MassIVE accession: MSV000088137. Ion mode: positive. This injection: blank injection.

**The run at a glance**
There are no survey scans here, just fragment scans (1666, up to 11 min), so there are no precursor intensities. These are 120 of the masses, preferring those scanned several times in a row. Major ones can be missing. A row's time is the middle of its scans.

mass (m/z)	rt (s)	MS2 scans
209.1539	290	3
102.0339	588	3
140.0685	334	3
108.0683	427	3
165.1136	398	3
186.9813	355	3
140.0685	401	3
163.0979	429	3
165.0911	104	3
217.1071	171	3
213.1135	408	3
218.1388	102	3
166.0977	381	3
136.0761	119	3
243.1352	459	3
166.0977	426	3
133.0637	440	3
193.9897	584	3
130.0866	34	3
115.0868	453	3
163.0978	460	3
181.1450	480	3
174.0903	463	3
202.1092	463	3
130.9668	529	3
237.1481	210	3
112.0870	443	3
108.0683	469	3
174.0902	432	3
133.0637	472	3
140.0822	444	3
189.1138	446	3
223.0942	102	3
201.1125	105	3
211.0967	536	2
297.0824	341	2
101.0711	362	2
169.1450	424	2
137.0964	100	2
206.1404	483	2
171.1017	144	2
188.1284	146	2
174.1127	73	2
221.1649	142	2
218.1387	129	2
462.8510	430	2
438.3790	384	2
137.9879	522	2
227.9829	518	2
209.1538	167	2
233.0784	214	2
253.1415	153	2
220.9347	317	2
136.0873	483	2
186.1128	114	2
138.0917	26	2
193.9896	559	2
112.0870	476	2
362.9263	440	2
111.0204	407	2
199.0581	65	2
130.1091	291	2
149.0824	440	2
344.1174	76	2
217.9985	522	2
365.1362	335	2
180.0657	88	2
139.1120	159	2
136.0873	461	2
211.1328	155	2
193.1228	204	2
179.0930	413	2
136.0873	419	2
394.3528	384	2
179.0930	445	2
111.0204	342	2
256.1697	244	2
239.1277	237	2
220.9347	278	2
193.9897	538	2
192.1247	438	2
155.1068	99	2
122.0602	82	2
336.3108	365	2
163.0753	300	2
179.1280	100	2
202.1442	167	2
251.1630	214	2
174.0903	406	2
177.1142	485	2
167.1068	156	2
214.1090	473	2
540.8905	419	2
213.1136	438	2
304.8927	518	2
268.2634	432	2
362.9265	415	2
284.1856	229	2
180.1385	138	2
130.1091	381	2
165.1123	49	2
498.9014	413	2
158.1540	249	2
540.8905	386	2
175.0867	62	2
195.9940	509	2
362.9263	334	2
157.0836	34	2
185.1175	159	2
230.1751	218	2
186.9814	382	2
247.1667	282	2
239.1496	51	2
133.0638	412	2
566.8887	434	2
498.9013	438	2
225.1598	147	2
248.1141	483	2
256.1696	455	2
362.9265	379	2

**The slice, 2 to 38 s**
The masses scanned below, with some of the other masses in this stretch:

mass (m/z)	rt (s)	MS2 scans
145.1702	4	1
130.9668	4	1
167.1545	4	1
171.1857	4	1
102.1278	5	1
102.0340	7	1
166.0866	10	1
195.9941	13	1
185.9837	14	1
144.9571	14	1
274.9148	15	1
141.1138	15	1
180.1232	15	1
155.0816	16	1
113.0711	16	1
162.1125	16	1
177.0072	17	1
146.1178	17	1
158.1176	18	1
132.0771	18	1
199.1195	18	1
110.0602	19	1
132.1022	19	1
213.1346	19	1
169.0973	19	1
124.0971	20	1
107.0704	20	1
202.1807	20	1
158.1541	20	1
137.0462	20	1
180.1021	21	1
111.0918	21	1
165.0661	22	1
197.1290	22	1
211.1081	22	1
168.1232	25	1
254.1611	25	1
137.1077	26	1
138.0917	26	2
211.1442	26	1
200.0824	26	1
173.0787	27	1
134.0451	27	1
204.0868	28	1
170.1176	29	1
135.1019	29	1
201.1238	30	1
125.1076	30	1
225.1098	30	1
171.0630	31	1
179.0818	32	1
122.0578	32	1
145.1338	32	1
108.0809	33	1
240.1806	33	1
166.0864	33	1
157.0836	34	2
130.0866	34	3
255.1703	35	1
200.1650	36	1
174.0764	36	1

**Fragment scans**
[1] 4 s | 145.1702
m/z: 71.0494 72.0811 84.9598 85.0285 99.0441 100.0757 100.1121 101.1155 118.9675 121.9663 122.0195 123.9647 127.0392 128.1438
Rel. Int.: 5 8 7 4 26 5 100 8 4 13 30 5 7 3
Likely formula C8H20N2 ([M+H]+, ion C8H21N2+). Estimated probability 0.92. Class: Organonitrogen compounds.
Fragment ions:
- 72.0811 = C4H10N+ loss of C4H11N
- 100.1121 = C6H14N+ loss of C2H7N

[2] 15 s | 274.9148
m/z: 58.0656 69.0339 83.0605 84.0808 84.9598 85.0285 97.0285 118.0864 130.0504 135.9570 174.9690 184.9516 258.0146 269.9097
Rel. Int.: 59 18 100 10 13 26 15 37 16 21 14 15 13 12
Small ions: 69.0339 C4H5O+, 58.0656 C3H8N+.

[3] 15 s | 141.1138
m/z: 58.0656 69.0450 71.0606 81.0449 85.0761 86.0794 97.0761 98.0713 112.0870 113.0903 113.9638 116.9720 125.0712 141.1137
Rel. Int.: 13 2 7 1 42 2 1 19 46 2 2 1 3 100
Level 2: Methenamine | C6H12N4 | [M+H]+ | C1N2CN3CN1CN(C2)C3.
Fragment ions:
- 58.0656 = C3H8N+ loss of C3H5N3
- 71.0606 = C3H7N2+ loss of C3H6N2
- 85.0761 = C4H9N2+ loss of C2H4N2
- 98.0713 = C4H8N3+ loss of C2H5N
- 112.0870 = C5H10N3+ loss of CH3N
- 141.1137 = precursor

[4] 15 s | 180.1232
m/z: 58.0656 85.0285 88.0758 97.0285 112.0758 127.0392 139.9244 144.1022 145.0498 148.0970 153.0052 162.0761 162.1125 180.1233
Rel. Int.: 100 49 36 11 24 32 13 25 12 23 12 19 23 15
Best formula C7H17NO4 as [M+H]+; not identified further.
Fragment ions:
- 58.0656 = C3H8N+
- 85.0285 = C4H5O2+
- 88.0758 = C4H10NO+ loss of C3H8O3
- 97.0285 = C5H5O2+
- 112.0758 = C6H10NO+
- 144.1022 = C7H14NO2+ loss of 2 H2O
- 148.0970 = C6H14NO3+ loss of CH4O
- 162.1125 = C7H16NO3+ loss of H2O
- 180.1233 = precursor

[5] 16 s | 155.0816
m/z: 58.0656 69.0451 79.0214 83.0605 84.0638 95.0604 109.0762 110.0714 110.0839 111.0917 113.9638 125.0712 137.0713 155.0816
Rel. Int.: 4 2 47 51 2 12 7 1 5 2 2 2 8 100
The ion is C7H11N2O2+. Estimated probability 0.98.
Fragment ions:
- 58.0656 = C3H8N+ loss of C4H3NO2
- 83.0605 = C4H7N2+ loss of C3H4O2
- 95.0604 = C5H7N2+ loss of C2H4O2
- 109.0762 = C6H9N2+ loss of CH2O2
- 137.0713 = C7H9N2O+ loss of H2O
- 155.0816 = precursor

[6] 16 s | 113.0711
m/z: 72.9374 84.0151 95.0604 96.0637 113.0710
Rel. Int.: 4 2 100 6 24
Likely formula C5H8N2O ([M+H]+, ion C5H9N2O+). Estimated probability 0.96.
Structure candidates for C5H8N2O [M+H]+, most likely first:
- OCCc1c[nH]cn1, p=0.25
- none of these, p=0.75
Fragment ions:
- 95.0604 = C5H7N2+ loss of H2O
- 113.0710 = precursor

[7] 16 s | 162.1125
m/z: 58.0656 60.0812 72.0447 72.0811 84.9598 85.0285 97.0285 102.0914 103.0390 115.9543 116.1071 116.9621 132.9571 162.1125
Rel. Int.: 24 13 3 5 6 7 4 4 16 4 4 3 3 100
Appears at about the same time as scan 4, and the two masses fit one molecule, C7H17NO4, as [M+H]+ there and [M+H-H2O]+ here. That would make the ion C7H16NO3+.
Fragment ions:
- 58.0656 = C3H8N+
- 60.0812 = C3H10N+
- 72.0447 = C3H6NO+ loss of C4H10O2
- 72.0811 = C4H10N+ loss of C3H6O3
- 85.0285 = C4H5O2+
- 102.0914 = C5H12NO+ loss of C2H4O2
- 103.0390 = C4H7O3+ loss of C3H9N
- 116.1071 = C6H14NO+ loss of CH2O2
- 162.1125 = precursor

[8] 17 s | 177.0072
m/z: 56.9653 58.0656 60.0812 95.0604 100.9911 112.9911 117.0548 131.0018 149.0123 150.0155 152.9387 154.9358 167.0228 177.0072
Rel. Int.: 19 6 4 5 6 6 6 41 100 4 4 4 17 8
Likely calcium adduct ion: CaC4H9O5+. Estimated probability 0.97.

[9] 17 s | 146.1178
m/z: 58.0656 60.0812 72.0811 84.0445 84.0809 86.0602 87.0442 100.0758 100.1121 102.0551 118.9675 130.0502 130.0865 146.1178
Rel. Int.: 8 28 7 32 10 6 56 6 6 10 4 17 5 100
The ion is C7H16NO2+. Estimated probability 1.00.
Fragment ions:
- 58.0656 = C3H8N+ loss of C4H8O2
- 60.0812 = C3H10N+ loss of C4H6O2
- 72.0811 = C4H10N+ loss of C3H6O2
- 84.0445 = C4H6NO+
- 84.0809 = C5H10N+ loss of C2H6O2
- 86.0602 = C4H8NO+ loss of C3H8O
- 87.0442 = C4H7O2+ loss of C3H9N
- 100.0758 = C5H10NO+ loss of C2H6O
- 100.1121 = C6H14N+ loss of CH2O2
- 102.0551 = C4H8NO2+ loss of C3H8
- 130.0865 = C6H12NO2+ loss of CH4
- 146.1178 = precursor

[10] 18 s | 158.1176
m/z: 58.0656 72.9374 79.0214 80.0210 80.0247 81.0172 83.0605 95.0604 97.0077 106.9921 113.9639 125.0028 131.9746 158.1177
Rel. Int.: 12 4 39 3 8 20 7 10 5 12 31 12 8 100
Ion formula probably C8H16NO2+.

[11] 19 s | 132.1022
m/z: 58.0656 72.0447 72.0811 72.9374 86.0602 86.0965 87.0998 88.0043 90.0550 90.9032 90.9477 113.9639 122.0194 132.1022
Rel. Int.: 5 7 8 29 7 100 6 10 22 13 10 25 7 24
Likely formula C6H13NO2 ([M+H]+, ion C6H14NO2+). Estimated probability 0.94. Class: Carboxylic acids and derivatives.
Structure candidates for C6H13NO2 [M+H]+, most likely first:
- Leucine, CC(C)CC(N)C(=O)O, p=0.22
- Isoleucine, CCC(C)C(N)C(=O)O, p=0.12
- Norleucine, CCCCC(N)C(=O)O, p=0.05
- none of these, p=0.61
Fragment ions:
- 58.0656 = C3H8N+ loss of C3H6O2
- 72.0447 = C3H6NO+ loss of C3H8O
- 72.0811 = C4H10N+ loss of C2H4O2
- 86.0602 = C4H8NO+ loss of C2H6O
- 86.0965 = C5H12N+ loss of CH2O2
- 90.0550 = C3H8NO2+ loss of C3H6
- 132.1022 = precursor

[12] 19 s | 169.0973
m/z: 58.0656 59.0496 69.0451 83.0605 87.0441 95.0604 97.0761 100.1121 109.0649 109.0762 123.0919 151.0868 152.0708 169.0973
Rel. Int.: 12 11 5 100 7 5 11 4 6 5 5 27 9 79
Likely formula C8H12N2O2 ([M+H]+, ion C8H13N2O2+). Estimated probability 0.82.
Fragment ions:
- 58.0656 = C3H8N+
- 59.0496 = C3H7O+
- 69.0451 = C3H5N2+
- 83.0605 = C4H7N2+ loss of C4H6O2
- 87.0441 = C4H7O2+ loss of C4H6N2
- 95.0604 = C5H7N2+ loss of C3H6O2
- 97.0761 = C5H9N2+ loss of C3H4O2
- 109.0649 = C7H9O+ loss of CH4N2O
- 109.0762 = C6H9N2+ loss of C2H4O2
- 123.0919 = C7H11N2+ loss of CH2O2
- 151.0868 = C8H11N2O+ loss of H2O
- 152.0708 = C8H10NO2+ loss of NH3
- 169.0973 = precursor

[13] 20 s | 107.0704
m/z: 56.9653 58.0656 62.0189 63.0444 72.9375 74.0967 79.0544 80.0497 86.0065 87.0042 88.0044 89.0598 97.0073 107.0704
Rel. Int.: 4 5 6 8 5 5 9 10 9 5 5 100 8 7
Likely formula C4H10O3 ([M+H]+, ion C4H11O3+). Estimated probability 0.98.
Structure candidates for C4H10O3 [M+H]+, most likely first:
- Diethylene glycol, OCCOCCO, p=0.30
- none of these, p=0.70
Fragment ions:
- 63.0444 = C2H7O2+ loss of C2H4O
- 89.0598 = C4H9O2+ loss of H2O
- 107.0704 = precursor

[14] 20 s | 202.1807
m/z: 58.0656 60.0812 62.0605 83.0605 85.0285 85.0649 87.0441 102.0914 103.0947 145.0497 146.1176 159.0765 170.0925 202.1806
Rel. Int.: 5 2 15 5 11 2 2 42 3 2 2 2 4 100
Level 3: C11H23NO2 | [M+H]+ | 4-Hydroxy-1-(2-hydroxyethyl)-2,2,6,6-tetramethylpiperidine or isomer | CC1(C)CC(O)CC(C)(C)N1CCO.
Fragment ions:
- 58.0656 = C3H8N+
- 62.0605 = C2H8NO+
- 85.0649 = C5H9O+
- 102.0914 = C5H12NO+
- 146.1176 = C7H16NO2+ loss of C4H8
- 202.1806 = precursor

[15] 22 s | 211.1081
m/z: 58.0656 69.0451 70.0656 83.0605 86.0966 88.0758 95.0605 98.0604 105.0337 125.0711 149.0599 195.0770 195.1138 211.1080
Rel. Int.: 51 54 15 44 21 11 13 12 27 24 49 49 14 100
Ion formula probably C10H15N2O3+. Estimated probability 0.65.
Fragment ions:
- 58.0656 = C3H8N+
- 69.0451 = C3H5N2+
- 70.0656 = C4H8N+
- 83.0605 = C4H7N2+
- 86.0966 = C5H12N+
- 88.0758 = C4H10NO+
- 95.0605 = C5H7N2+
- 98.0604 = C5H8NO+
- 105.0337 = C7H5O+
- 125.0711 = C6H9N2O+ loss of C4H6O2
- 149.0599 = C9H9O2+ loss of CH6N2O
- 195.0770 = C9H11N2O3+ loss of CH4
- 211.1080 = precursor

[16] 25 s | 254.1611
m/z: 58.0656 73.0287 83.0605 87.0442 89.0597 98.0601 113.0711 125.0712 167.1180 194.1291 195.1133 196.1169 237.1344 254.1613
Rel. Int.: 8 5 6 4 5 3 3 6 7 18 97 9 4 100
The ion is C11H20N5O2+. Estimated probability 1.00.
Fragment ions:
- 58.0656 = C3H8N+
- 73.0287 = C3H5O2+
- 83.0605 = C4H7N2+
- 125.0712 = C6H9N2O+
- 167.1180 = C9H15N2O+ loss of C2H5N3O
- 194.1291 = C10H16N3O+ loss of CH4N2O
- 195.1133 = C10H15N2O2+ loss of CH5N3
- 237.1344 = C11H17N4O2+ loss of NH3
- 254.1613 = precursor

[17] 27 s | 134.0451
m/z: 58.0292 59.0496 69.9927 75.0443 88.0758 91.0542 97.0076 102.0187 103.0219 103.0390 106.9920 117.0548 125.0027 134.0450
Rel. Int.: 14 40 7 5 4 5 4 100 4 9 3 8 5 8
Likely formula C4H7NO4 ([M+H]+, ion C4H8NO4+). Estimated probability 0.96.
Fragment ions:
- 58.0292 = C2H4NO+ loss of C2H4O3
- 59.0496 = C3H7O+ loss of CHNO3
- 69.9927 = C2NO2+
- 75.0443 = C3H7O2+ loss of CHNO2
- 102.0187 = C3H4NO3+ loss of CH4O
- 134.0450 = precursor

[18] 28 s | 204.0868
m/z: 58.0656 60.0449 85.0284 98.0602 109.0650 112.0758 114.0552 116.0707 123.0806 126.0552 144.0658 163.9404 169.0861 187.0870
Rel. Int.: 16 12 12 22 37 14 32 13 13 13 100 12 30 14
The ion is C8H14NO5+. Estimated probability 0.98.
Structure candidates for C8H13NO5 [M+H]+, most likely first:
- N2-Acetyl-aminoadipate, CC(=O)NC(CCCC(=O)O)C(=O)O, p=0.15
- none of these, p=0.85
Fragment ions:
- 58.0656 = C3H8N+
- 60.0449 = C2H6NO+
- 85.0284 = C4H5O2+
- 98.0602 = C5H8NO+
- 109.0650 = C7H9O+ loss of CH5NO4
- 112.0758 = C6H10NO+ loss of C2H4O4
- 114.0552 = C5H8NO2+ loss of C3H6O3
- 116.0707 = C5H10NO2+ loss of C3H4O3
- 126.0552 = C6H8NO2+ loss of C2H6O3
- 144.0658 = C6H10NO3+ loss of C2H4O2

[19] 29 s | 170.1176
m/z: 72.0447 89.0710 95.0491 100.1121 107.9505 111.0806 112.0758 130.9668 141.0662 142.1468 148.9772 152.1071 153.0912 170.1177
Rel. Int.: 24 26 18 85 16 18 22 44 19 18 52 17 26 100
The ion is C9H16NO2+. Estimated probability 0.99.
Fragment ions:
- 72.0447 = C3H6NO+ loss of C6H10O
- 95.0491 = C6H7O+ loss of C3H9NO
- 100.1121 = C6H14N+ loss of C3H2O2
- 111.0806 = C7H11O+ loss of C2H5NO
- 112.0758 = C6H10NO+ loss of C3H6O
- 152.1071 = C9H14NO+ loss of H2O
- 153.0912 = C9H13O2+ loss of NH3
- 170.1177 = precursor

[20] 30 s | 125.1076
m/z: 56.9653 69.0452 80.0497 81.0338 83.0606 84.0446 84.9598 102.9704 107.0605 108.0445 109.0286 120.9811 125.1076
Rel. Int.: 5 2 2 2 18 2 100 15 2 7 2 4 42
Ion formula probably C7H13N2+. This ion alone may not settle the call. Some main peaks are unassigned, so the spectrum may be mixed.

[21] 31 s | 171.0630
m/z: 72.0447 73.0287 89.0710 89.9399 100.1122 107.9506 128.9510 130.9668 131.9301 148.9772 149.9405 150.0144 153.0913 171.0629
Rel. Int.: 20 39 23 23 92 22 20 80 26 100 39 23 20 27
Ion formula probably C6H12NaO4+. This ion alone may not settle the call.

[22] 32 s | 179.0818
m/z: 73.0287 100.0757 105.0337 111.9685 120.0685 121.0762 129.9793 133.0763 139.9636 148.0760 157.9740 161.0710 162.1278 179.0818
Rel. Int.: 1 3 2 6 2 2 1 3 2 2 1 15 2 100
The ion is C9H11N2O2+. Estimated probability 1.00.
Fragment ions:
- 73.0287 = C3H5O2+
- 105.0337 = C7H5O+ loss of C2H6N2O
- 120.0685 = C7H8N2+•
- 121.0762 = C7H9N2+ loss of C2H2O2
- 133.0763 = C8H9N2+ loss of CH2O2
- 161.0710 = C9H9N2O+ loss of H2O
- 179.0818 = precursor

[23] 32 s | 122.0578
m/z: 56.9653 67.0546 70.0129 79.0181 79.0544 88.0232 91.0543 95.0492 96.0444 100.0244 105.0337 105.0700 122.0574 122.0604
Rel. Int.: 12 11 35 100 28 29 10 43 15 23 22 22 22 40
Likely formula C7H7NO ([M+H]+, ion C7H8NO+). Estimated probability 0.87.
Structure candidates for C7H7NO [M+H]+, most likely first:
- Benzamide, NC(=O)c1ccccc1, p=0.22
- 7-oxabicyclo[4.1.0]hept-3-ene-3-carbonitrile, N#CC1=CCC2OC2C1, p=0.06
- N#CC1C=CC2OC2C1 (in silico), p=0.03
- N#CC=C1CC2OC2C1 (in silico), p=0.03
- none of these, p=0.66
Fragment ions:
- 67.0546 = C5H7+ loss of C2HNO
- 79.0181 = C5H3O+ loss of C2H5N
- 79.0544 = C6H7+ loss of HNCO
- 95.0492 = C6H7O+ loss of HCN
- 96.0444 = C5H6NO+ loss of C2H2
- 105.0337 = C7H5O+ loss of NH3
- 122.0604 = precursor

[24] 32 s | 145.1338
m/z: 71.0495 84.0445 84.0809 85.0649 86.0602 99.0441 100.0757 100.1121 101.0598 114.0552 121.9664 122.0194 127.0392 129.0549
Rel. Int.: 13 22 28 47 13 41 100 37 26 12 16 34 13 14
Ion formula probably C7H17N2O+. Estimated probability 0.82.
Fragment ions:
- 71.0495 = C4H7O+ loss of C3H10N2
- 84.0809 = C5H10N+ loss of C2H7NO
- 85.0649 = C5H9O+ loss of C2H8N2
- 86.0602 = C4H8NO+ loss of C3H9N
- 100.0757 = C5H10NO+ loss of C2H7N
- 100.1121 = C6H14N+ loss of CH3NO

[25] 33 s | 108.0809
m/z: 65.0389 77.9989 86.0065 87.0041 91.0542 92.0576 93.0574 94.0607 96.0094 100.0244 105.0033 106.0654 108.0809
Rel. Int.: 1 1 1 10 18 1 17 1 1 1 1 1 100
Likely formula C7H9N ([M+H]+, ion C7H10N+). Estimated probability 0.95.
Structure candidates for C7H9N [M+H]+, most likely first:
- 4-Methylaniline, Cc1ccc(N)cc1, p=0.19
- o-Toluidine, Cc1ccccc1N, p=0.15
- none of these, p=0.66
Fragment ions:
- 65.0389 = C5H5+ loss of C2H5N
- 91.0542 = C7H7+ loss of NH3
- 93.0574 = C6H7N+•
- 108.0809 = precursor

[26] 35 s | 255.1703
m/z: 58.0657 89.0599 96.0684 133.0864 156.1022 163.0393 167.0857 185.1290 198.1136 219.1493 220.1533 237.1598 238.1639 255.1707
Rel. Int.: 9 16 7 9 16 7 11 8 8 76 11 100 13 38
Likely formula C13H22N2O3 ([M+H]+, ion C13H23N2O3+). Estimated probability 0.87.
Fragment ions:
- 58.0657 = C3H8N+
- 156.1022 = C8H14NO2+ loss of C5H9NO
- 185.1290 = C9H17N2O2+ loss of C4H6O
- 198.1136 = C10H16NO3+ loss of C3H7N
- 219.1493 = C13H19N2O+ loss of 2 H2O
- 237.1598 = C13H21N2O2+ loss of H2O
- 255.1707 = precursor

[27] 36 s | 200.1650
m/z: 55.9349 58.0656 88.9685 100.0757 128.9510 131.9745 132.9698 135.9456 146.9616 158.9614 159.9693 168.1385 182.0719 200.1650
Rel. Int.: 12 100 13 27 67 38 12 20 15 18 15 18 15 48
Ion formula probably C11H22NO2+. This scan alone may not settle the call. Some main peaks are unassigned, so the spectrum may be mixed.

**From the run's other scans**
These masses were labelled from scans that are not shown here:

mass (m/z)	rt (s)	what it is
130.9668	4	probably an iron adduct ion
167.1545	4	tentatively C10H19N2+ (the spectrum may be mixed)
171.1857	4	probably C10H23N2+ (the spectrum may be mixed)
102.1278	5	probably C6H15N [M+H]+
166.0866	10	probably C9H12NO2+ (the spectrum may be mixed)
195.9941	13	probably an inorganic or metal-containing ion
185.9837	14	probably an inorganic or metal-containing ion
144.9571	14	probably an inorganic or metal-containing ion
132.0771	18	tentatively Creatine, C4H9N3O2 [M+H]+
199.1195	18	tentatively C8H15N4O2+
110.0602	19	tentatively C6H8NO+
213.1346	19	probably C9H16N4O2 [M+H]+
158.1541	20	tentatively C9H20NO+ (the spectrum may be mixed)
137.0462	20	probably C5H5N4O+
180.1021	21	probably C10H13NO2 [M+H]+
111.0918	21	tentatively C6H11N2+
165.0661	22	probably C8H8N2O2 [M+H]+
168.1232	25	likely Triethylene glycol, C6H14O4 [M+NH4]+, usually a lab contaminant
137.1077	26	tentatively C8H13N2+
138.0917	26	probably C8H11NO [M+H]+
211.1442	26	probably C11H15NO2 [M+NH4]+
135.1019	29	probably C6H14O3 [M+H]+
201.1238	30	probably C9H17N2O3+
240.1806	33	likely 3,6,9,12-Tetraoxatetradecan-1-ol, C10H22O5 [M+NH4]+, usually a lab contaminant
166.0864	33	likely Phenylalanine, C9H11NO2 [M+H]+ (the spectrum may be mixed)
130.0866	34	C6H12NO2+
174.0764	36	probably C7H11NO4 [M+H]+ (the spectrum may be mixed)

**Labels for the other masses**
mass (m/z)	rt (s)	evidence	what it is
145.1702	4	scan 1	probably C8H20N2 [M+H]+
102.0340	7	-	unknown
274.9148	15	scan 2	unknown
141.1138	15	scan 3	putatively Methenamine, C6H12N4 [M+H]+, usually a lab contaminant
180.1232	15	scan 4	probably C7H17NO4 [M+H]+
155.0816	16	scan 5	C7H11N2O2+
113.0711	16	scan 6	probably C5H8N2O [M+H]+
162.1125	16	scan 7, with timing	probably [M+H-H2O]+ of the molecule that gives 180.1232 (C7H17NO4)
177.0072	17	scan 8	probably a calcium adduct ion
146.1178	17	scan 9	C7H16NO2+
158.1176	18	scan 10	tentatively C8H16NO2+
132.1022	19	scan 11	probably C6H13NO2 [M+H]+
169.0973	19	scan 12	probably C8H12N2O2 [M+H]+
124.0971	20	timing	probably [M+NH4]+ of the molecule that gives 107.0704 (C4H10O3)
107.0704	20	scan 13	probably C4H10O3 [M+H]+
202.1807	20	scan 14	tentatively 4-Hydroxy-1-(2-hydroxyethyl)-2,2,6,6-tetramethylpiperidine or an isomer, C11H23NO2 [M+H]+, usually a lab contaminant
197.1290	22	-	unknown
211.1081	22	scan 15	tentatively C10H15N2O3+
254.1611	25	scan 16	C11H20N5O2+
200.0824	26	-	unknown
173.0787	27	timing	probably [M+Na]+ of the molecule that gives 168.1232 (likely Triethylene glycol), usually a lab contaminant
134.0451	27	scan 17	probably C4H7NO4 [M+H]+
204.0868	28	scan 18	C8H14NO5+
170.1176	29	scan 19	C9H16NO2+
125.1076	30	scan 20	tentatively C7H13N2+ (the spectrum may be mixed)
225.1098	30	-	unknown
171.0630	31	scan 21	tentatively C6H12NaO4+
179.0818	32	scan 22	C9H11N2O2+
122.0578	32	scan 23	probably C7H7NO [M+H]+
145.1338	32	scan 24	tentatively C7H17N2O+
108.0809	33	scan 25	probably C7H9N [M+H]+
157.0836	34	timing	probably [M+Na]+ of the molecule that gives 135.1019 (C6H14O3)
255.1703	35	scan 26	probably C13H22N2O3 [M+H]+
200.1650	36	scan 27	tentatively C11H22NO2+ (the spectrum may be mixed)

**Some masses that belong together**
- At 15 s, 2 masses probably come from one molecule, C7H17NO4: 180.1232 [M+H]+ and 162.1125 [M+H-H2O]+.
- At 20 s, 2 masses probably come from one molecule, C4H10O3: 107.0704 [M+H]+ and 124.0971 [M+NH4]+.
- At 25 s, 2 masses probably come from one molecule, likely Triethylene glycol (C6H14O4), usually a lab contaminant: 168.1232 [M+NH4]+ and 173.0787 [M+Na]+.
- At 29 s, 2 masses probably come from one molecule, C6H14O3: 135.1019 [M+H]+ and 157.0836 [M+Na]+.